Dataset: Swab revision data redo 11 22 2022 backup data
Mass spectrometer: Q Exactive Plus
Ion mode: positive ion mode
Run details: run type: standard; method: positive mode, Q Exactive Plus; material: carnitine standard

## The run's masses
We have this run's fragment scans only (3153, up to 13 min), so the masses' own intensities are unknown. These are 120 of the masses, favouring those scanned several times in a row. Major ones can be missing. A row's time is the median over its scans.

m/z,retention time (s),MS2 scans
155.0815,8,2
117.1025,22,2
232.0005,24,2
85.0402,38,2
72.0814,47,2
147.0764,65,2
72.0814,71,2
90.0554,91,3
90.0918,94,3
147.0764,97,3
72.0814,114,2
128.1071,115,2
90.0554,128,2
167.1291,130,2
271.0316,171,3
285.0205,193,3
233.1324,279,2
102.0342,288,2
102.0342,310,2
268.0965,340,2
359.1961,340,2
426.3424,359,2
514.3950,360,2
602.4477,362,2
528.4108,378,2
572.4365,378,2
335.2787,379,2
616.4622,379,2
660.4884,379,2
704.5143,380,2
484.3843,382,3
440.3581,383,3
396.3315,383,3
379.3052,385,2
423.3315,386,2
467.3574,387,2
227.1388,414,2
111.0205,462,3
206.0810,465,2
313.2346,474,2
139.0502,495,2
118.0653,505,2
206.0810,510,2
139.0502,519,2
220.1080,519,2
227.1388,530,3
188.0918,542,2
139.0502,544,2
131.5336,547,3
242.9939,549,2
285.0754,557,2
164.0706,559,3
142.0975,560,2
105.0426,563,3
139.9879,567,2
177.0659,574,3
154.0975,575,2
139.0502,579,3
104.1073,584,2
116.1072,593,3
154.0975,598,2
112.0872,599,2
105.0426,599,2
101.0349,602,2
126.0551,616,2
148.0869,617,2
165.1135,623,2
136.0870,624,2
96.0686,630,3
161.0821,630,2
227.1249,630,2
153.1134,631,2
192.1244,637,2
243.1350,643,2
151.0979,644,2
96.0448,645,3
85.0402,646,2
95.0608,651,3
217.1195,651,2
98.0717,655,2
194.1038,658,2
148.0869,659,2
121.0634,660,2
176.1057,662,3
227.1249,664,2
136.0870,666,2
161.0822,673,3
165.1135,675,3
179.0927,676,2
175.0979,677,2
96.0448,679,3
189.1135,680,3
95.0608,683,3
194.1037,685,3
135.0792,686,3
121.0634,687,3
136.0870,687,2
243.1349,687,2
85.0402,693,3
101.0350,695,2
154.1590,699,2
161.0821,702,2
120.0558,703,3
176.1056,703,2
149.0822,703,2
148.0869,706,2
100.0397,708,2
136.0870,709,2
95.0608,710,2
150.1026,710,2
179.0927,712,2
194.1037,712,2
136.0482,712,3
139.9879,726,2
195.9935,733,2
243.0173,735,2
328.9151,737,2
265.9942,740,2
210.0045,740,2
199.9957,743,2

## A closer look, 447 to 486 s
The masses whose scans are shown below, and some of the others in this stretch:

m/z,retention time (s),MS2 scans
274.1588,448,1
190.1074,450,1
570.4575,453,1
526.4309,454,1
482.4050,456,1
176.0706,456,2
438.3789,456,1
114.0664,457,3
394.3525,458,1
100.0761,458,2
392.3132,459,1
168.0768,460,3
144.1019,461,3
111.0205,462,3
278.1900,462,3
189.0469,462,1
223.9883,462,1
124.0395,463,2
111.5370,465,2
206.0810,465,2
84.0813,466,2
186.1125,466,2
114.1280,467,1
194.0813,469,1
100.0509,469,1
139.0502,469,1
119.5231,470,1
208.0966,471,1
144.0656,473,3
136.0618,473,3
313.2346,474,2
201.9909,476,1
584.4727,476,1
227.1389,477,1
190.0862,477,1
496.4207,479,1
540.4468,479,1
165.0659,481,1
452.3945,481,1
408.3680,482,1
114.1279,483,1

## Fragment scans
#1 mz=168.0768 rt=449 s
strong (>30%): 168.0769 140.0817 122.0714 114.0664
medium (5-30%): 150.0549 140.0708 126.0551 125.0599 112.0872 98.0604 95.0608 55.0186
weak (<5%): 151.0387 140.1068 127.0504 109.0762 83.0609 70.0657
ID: Ion formula C7H10N3O2+; adduct and structure open. Confidence 0.98.
Assigned peaks:
  168.0769 C7H10N3O2+ precursor
  140.0817 C6H10N3O+
  127.0504 C5H7N2O2+
  126.0551 C6H8NO2+
  122.0714 C6H8N3+
  114.0664 C4H8N3O+
  112.0872 C5H10N3+
  109.0762 C6H9N2+
  98.0604 C5H8NO+
  95.0608 C5H7N2+
  83.0609 C4H7N2+
  70.0657 C4H8N+
  55.0186 C3H3O+

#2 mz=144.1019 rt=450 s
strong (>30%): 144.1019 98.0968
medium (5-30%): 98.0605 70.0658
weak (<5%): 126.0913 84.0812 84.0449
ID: Ion formula C7H14NO2+; adduct and structure open. Confidence 1.00.
Assigned peaks:
  144.1019 C7H14NO2+ precursor
  98.0968 C6H12N+
  98.0605 C5H8NO+
  70.0658 C4H8N+

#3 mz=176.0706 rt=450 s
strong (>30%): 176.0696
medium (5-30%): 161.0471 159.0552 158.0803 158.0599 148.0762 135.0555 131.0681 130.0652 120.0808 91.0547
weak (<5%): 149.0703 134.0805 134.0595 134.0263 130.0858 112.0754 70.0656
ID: Ion formula C10H10NO2+; adduct and structure open. Confidence 1.00.
Assigned peaks:
  176.0696 C10H10NO2+ precursor
  161.0471 C9H7NO2+•
  158.0599 C10H8NO+
  148.0762 C9H10NO+
  134.0595 C8H8NO+
  130.0652 C9H8N+
  120.0808 C8H10N+
  91.0547 C7H7+

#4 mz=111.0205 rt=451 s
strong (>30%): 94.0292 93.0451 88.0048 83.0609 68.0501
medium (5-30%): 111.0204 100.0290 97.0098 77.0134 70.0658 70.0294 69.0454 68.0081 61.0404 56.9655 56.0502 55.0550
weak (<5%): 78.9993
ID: No annotation.

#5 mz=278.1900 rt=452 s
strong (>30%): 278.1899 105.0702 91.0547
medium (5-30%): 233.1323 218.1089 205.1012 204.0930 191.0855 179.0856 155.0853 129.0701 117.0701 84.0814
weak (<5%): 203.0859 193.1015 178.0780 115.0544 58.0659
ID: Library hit: Amitriptyline; C20H23N; [M+H]+; CN(C)CCC=C1c2ccccc2CCc2ccccc21.
Assigned peaks:
  278.1899 C20H24N+ precursor
  233.1323 C18H17+
  218.1089 C17H14+•
  205.1012 C16H13+
  204.0930 C16H12+•
  193.1015 C15H13+
  191.0855 C15H11+
  179.0856 C14H11+
  178.0780 C14H10+•
  155.0853 C12H11+
  129.0701 C10H9+
  117.0701 C9H9+
  115.0544 C9H7+
  105.0702 C8H9+
  91.0547 C7H7+ benzyl/tropylium
  84.0814 C5H10N+
  58.0659 C3H8N+ dimethyliminium

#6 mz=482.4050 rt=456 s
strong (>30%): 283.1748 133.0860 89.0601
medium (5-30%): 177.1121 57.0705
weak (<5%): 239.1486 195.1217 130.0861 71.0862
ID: Likely formula C25H52O7 ([M+NH4]+, ion C25H56NO7+). Confidence 0.92.
Assigned peaks:
  283.1748 C12H27O7+
  57.0705 C4H9+
Structure candidates for C25H52O7 [M+NH4]+, most likely first:
  0.28 CCCCCCCCCCCCCOCCOCCOCCOCCOCCOCCO
  0.06 CCCCCCCCCCCC(C)OCCOCCOCCOCCOCCOCCO (in silico)
  0.66 not listed

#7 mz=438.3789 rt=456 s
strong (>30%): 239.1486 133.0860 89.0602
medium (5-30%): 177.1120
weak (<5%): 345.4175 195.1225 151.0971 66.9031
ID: Likely formula C23H48O6 ([M+NH4]+, ion C23H52NO6+). Confidence 0.88.
Assigned peaks:
  239.1486 C10H23O6+
  151.0971 C6H15O4+
Structure candidates for C23H48O6 [M+NH4]+, most likely first:
  0.20 2-[2-[2-[2-(2-tridecoxyethoxy)ethoxy]ethoxy]ethoxy]ethanol, CCCCCCCCCCCCCOCCOCCOCCOCCOCCO
  0.11 CCCCCCCCCCCC(C)OCCOCCOCCOCCOCCO (in silico)
  0.69 not listed

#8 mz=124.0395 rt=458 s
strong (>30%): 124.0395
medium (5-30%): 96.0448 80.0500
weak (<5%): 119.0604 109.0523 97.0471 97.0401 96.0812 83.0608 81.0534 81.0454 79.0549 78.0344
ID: [M+H]+ of C6H5NO2, probably nicotinic acid, O=C(O)c1cccnc1. Confidence 0.87.
Assigned peaks:
  124.0395 C6H6NO2+ precursor
  96.0448 C5H6NO+
  80.0500 C5H6N+
  78.0344 C5H4N+
Structure candidates for C6H5NO2 [M+H]+, most likely first:
  0.87 nicotinic acid, O=C(O)c1cccnc1
  0.13 not listed

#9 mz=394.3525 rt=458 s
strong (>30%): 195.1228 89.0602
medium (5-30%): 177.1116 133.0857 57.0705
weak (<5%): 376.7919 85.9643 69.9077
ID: Likely formula C21H44O5 ([M+NH4]+, ion C21H48NO5+). Confidence 0.97.
Assigned peaks:
  195.1228 C8H19O5+
  57.0705 C4H9+
Structure candidates for C21H44O5 [M+NH4]+, most likely first:
  0.13 2-[2-[2-(2-tridecoxyethoxy)ethoxy]ethoxy]ethanol, CCCCCCCCCCCCCOCCOCCOCCOCCO
  0.06 2-[2-[2-(2-tridecan-7-yloxyethoxy)ethoxy]ethoxy]ethanol, CCCCCCC(CCCCCC)OCCOCCOCCOCCO
  0.04 CCCCCCCCCCCC(C)OCCOCCOCCOCCO (in silico)
  0.77 not listed

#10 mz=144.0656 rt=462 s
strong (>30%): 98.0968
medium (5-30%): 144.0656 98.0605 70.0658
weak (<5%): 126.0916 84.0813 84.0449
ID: Likely formula C6H9NO3 ([M+H]+, ion C6H10NO3+). Some main peaks are unassigned, so the spectrum may be mixed.

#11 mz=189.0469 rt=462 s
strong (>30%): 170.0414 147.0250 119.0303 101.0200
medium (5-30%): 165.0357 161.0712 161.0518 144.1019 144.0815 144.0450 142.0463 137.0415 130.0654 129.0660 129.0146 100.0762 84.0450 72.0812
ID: Losses from the precursor: CO to 161.0518. Fragments with one fitting formula: 130.0654 C9H8N+.

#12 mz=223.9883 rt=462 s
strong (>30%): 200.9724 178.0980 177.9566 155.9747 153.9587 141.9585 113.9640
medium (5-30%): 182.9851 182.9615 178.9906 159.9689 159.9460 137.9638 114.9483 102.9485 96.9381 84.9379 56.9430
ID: Likely inorganic or metal-containing ion. Confidence 0.65.

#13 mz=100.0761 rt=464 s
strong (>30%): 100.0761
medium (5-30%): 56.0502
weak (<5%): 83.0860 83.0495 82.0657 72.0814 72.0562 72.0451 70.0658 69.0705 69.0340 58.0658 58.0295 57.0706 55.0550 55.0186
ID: Ion formula C5H10NO+; adduct and structure open. Confidence 1.00.
Assigned peaks:
  100.0761 C5H10NO+ precursor
  83.0495 C5H7O+
  82.0657 C5H8N+
  72.0814 C4H10N+
  72.0451 C3H6NO+
  70.0658 C4H8N+
  69.0340 C4H5O+
  58.0658 C3H8N+
  58.0295 C2H4NO+
  57.0706 C4H9+
  56.0502 C3H6N+
  55.0550 C4H7+
  55.0186 C3H3O+

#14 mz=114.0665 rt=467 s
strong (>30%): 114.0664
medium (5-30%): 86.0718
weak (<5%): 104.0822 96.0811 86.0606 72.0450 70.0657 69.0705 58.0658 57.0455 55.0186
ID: Tentatively Creatinine, CN1CC(=O)NC1=N or a related isomer (C4H7N3O, [M+H]+). Confidence 0.51.
Assigned peaks:
  114.0664 C4H8N3O+ precursor
  86.0718 C3H8N3+
  72.0450 C3H6NO+
  58.0658 C3H8N+
  57.0455 C2H5N2+
  55.0186 C3H3O+
Structure candidates, most likely first:
  0.26 Creatinine, CN1CC(=O)NC1=N as [M+H]+
  0.07 Creatine, CN(CC(=O)O)C(=N)N as [M+H-H2O]+
  0.67 not listed

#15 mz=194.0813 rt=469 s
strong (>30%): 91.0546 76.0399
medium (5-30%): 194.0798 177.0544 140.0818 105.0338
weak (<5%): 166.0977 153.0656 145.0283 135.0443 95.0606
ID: Tentatively Phenylacetylglycine, O=C(O)CNC(=O)Cc1ccccc1 or a related isomer (C10H11NO3, [M+H]+). Confidence 0.52.
Assigned peaks:
  194.0798 C10H12NO3+ precursor
  177.0544 C10H9O3+
  105.0338 C7H5O+
  91.0546 C7H7+
  76.0399 C2H6NO2+
Structure candidates for C10H11NO3 [M+H]+, most likely first:
  0.36 Phenylacetylglycine, O=C(O)CNC(=O)Cc1ccccc1
  0.64 not listed

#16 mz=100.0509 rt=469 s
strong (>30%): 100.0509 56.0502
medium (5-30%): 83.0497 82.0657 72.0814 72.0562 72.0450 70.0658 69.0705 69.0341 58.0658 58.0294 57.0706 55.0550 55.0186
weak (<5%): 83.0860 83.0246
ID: Ion formula probably C3H6N3O+.

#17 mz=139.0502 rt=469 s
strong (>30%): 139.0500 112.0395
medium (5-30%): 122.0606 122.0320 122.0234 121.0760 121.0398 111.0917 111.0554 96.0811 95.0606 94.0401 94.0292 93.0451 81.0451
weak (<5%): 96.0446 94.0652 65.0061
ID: Likely formula C6H6N2O2 ([M+H]+, ion C6H7N2O2+). Confidence 0.77.
Assigned peaks:
  139.0500 C6H7N2O2+ precursor
  122.0234 C6H4NO2+
  121.0398 C6H5N2O+
  112.0395 C5H6NO2+
  111.0554 C5H7N2O+
  96.0446 C5H6NO+
  95.0606 C5H7N2+
  94.0292 C5H4NO+
  93.0451 C5H5N2+
  81.0451 C4H5N2+
Structure candidates for C6H6N2O2 [M+H]+, most likely first:
  0.15 2-aminonicotinic acid, Nc1ncccc1C(=O)O
  0.04 6-aminonicotinic acid, Nc1ccc(C(=O)O)cn1
  0.81 not listed

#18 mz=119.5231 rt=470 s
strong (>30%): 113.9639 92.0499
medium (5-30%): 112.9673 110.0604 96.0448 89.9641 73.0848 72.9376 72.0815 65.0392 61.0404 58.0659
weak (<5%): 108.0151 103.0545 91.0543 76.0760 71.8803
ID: No confident match or formula.

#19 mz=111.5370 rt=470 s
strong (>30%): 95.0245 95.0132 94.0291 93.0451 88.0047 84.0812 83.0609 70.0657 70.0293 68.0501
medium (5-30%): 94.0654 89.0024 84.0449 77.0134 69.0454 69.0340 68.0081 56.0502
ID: Not annotated.

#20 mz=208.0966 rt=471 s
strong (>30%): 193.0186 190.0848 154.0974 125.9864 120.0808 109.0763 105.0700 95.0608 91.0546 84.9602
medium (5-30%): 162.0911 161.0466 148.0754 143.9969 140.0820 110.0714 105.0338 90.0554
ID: Likely formula C11H13NO3 ([M+H]+, ion C11H14NO3+).

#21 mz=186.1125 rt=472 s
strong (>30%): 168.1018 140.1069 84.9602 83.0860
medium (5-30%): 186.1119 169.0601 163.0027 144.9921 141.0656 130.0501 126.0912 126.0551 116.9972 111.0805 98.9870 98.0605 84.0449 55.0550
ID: Likely formula C9H15NO3 ([M+H]+, ion C9H16NO3+). Confidence 0.82.
Assigned peaks:
  186.1119 C9H16NO3+ precursor
  168.1018 C9H14NO2+
  140.1069 C8H14NO+
  130.0501 C5H8NO3+
  126.0912 C7H12NO+
  126.0551 C6H8NO2+
  111.0805 C7H11O+
  98.0605 C5H8NO+
  84.0449 C4H6NO+
  83.0860 C6H11+
  55.0550 C4H7+

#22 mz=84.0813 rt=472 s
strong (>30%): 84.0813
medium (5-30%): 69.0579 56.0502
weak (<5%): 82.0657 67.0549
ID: Likely formula C5H9N ([M+H]+, ion C5H10N+). Confidence 0.73.
Assigned peaks:
  84.0813 C5H10N+ precursor
  67.0549 C5H7+
  56.0502 C3H6N+
Structure candidates for C5H9N [M+H]+, most likely first:
  0.13 Pentanenitrile, CCCCC#N
  0.04 N-ethylcyclopropen-1-amine, CCNC1=CC1
  0.83 not listed

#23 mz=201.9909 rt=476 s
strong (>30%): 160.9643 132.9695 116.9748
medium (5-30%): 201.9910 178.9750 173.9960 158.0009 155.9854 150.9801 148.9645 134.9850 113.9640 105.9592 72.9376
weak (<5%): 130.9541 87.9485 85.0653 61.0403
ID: Likely inorganic or metal-containing ion. Confidence 0.80.

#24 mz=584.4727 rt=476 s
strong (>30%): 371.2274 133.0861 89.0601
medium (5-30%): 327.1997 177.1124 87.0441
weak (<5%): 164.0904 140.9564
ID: Tentatively CCCCCCCCCCCCCCOCCOCCOCCOCCOCCOCCOCCOCCO or a related isomer (C30H62O9, [M+NH4]+). Confidence 0.60.
Assigned peaks:
  371.2274 C16H35O9+
  177.1124 C8H17O4+
  133.0861 C6H13O3+
  89.0601 C4H9O2+
  87.0441 C4H7O2+

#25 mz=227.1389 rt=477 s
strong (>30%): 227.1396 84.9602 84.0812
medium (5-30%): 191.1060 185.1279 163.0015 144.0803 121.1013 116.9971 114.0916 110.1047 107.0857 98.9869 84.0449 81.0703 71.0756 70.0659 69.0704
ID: Ion formula probably C11H19N2O3+. Confidence 0.70. Likely class: Carboxylic acids and derivatives.
Assigned peaks:
  227.1396 C11H19N2O3+ precursor
  185.1279 C9H17N2O2+
  144.0803 C10H10N+
  121.1013 C9H13+
  114.0916 C6H12NO+
  107.0857 C8H11+
  84.0812 C5H10N+
  84.0449 C4H6NO+
  81.0703 C6H9+
  70.0659 C4H8N+
  69.0704 C5H9+

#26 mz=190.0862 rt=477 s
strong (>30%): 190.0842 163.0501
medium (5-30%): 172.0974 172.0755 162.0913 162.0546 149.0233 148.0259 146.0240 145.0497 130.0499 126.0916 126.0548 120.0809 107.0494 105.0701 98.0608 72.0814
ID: Losses from the precursor: H2O to 172.0755, CO to 162.0913, C2H4 to 162.0546. Fragments with one fitting formula: 126.0916 C7H12NO+, 120.0809 C8H10N+, 107.0494 C7H7O+, 105.0701 C8H9+, 98.0608 C5H8NO+, 72.0814 C4H10N+.

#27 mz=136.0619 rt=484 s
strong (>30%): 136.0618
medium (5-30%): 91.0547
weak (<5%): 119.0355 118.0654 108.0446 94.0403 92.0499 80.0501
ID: Ion formula C5H6N5+; adduct and structure open.

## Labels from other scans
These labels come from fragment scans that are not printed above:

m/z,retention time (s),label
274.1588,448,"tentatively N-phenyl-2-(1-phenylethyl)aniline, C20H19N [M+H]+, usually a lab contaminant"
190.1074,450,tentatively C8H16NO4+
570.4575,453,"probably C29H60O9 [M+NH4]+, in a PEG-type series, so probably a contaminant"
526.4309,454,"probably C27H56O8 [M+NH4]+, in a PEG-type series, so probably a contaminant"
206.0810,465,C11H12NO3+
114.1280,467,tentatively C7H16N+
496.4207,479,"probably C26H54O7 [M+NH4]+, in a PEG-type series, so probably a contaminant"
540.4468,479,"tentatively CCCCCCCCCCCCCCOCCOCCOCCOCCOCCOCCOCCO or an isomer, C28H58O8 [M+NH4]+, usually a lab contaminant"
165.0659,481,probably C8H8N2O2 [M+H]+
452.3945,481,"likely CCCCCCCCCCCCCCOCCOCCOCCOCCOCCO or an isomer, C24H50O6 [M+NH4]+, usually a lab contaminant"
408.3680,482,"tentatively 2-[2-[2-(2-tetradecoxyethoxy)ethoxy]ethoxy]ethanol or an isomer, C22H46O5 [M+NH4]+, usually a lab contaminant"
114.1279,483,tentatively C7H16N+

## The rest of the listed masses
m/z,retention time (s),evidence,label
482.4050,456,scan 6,"probably C25H52O7 [M+NH4]+, in a PEG-type series, so probably a contaminant"
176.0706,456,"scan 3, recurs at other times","C10H10NO2+ (perhaps background, or a peak's tail)"
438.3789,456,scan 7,"probably C23H48O6 [M+NH4]+, in a PEG-type series, so probably a contaminant"
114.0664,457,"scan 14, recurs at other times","tentatively Creatinine or an isomer, C4H7N3O [M+H]+ (perhaps background, or a peak's tail)"
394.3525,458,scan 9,"probably C21H44O5 [M+NH4]+, in a PEG-type series, so probably a contaminant"
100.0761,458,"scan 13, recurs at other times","C5H10NO+ (perhaps background, or a peak's tail)"
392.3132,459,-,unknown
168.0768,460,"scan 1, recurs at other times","C7H10N3O2+ (perhaps background, or a peak's tail)"
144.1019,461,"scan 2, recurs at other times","C7H14NO2+ (perhaps background, or a peak's tail)"
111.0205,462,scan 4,unknown
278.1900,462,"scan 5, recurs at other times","putatively Amitriptyline, C20H23N [M+H]+ (perhaps background, or a peak's tail)"
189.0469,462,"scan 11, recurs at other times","unknown (perhaps background, or a peak's tail)"
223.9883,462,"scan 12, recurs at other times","probably an inorganic or metal-containing ion (perhaps background, or a peak's tail)"
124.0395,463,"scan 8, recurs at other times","likely nicotinic acid, C6H5NO2 [M+H]+ (perhaps background, or a peak's tail)"
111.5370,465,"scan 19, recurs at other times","unknown (perhaps background, or a peak's tail)"
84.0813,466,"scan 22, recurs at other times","probably C5H9N [M+H]+ (perhaps background, or a peak's tail)"
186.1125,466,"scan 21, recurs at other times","probably C9H15NO3 [M+H]+ (perhaps background, or a peak's tail)"
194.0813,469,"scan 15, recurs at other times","tentatively Phenylacetylglycine or an isomer, C10H11NO3 [M+H]+ (perhaps background, or a peak's tail)"
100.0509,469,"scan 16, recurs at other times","tentatively C3H6N3O+ (perhaps background, or a peak's tail)"
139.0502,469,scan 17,probably C6H6N2O2 [M+H]+
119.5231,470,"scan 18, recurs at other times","unknown (perhaps background, or a peak's tail)"
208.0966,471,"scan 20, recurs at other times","probably C11H13NO3 [M+H]+ (perhaps background, or a peak's tail)"
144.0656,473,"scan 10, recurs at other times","probably C6H9NO3 [M+H]+ (the spectrum may be mixed) (perhaps background, or a peak's tail)"
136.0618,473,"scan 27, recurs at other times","probably C5H6N5+ (perhaps background, or a peak's tail)"
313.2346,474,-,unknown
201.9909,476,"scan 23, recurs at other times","probably an inorganic or metal-containing ion (perhaps background, or a peak's tail)"
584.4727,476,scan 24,"tentatively CCCCCCCCCCCCCCOCCOCCOCCOCCOCCOCCOCCOCCO or an isomer, C30H62O9 [M+NH4]+, usually a lab contaminant"
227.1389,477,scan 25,tentatively C11H19N2O3+
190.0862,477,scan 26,unknown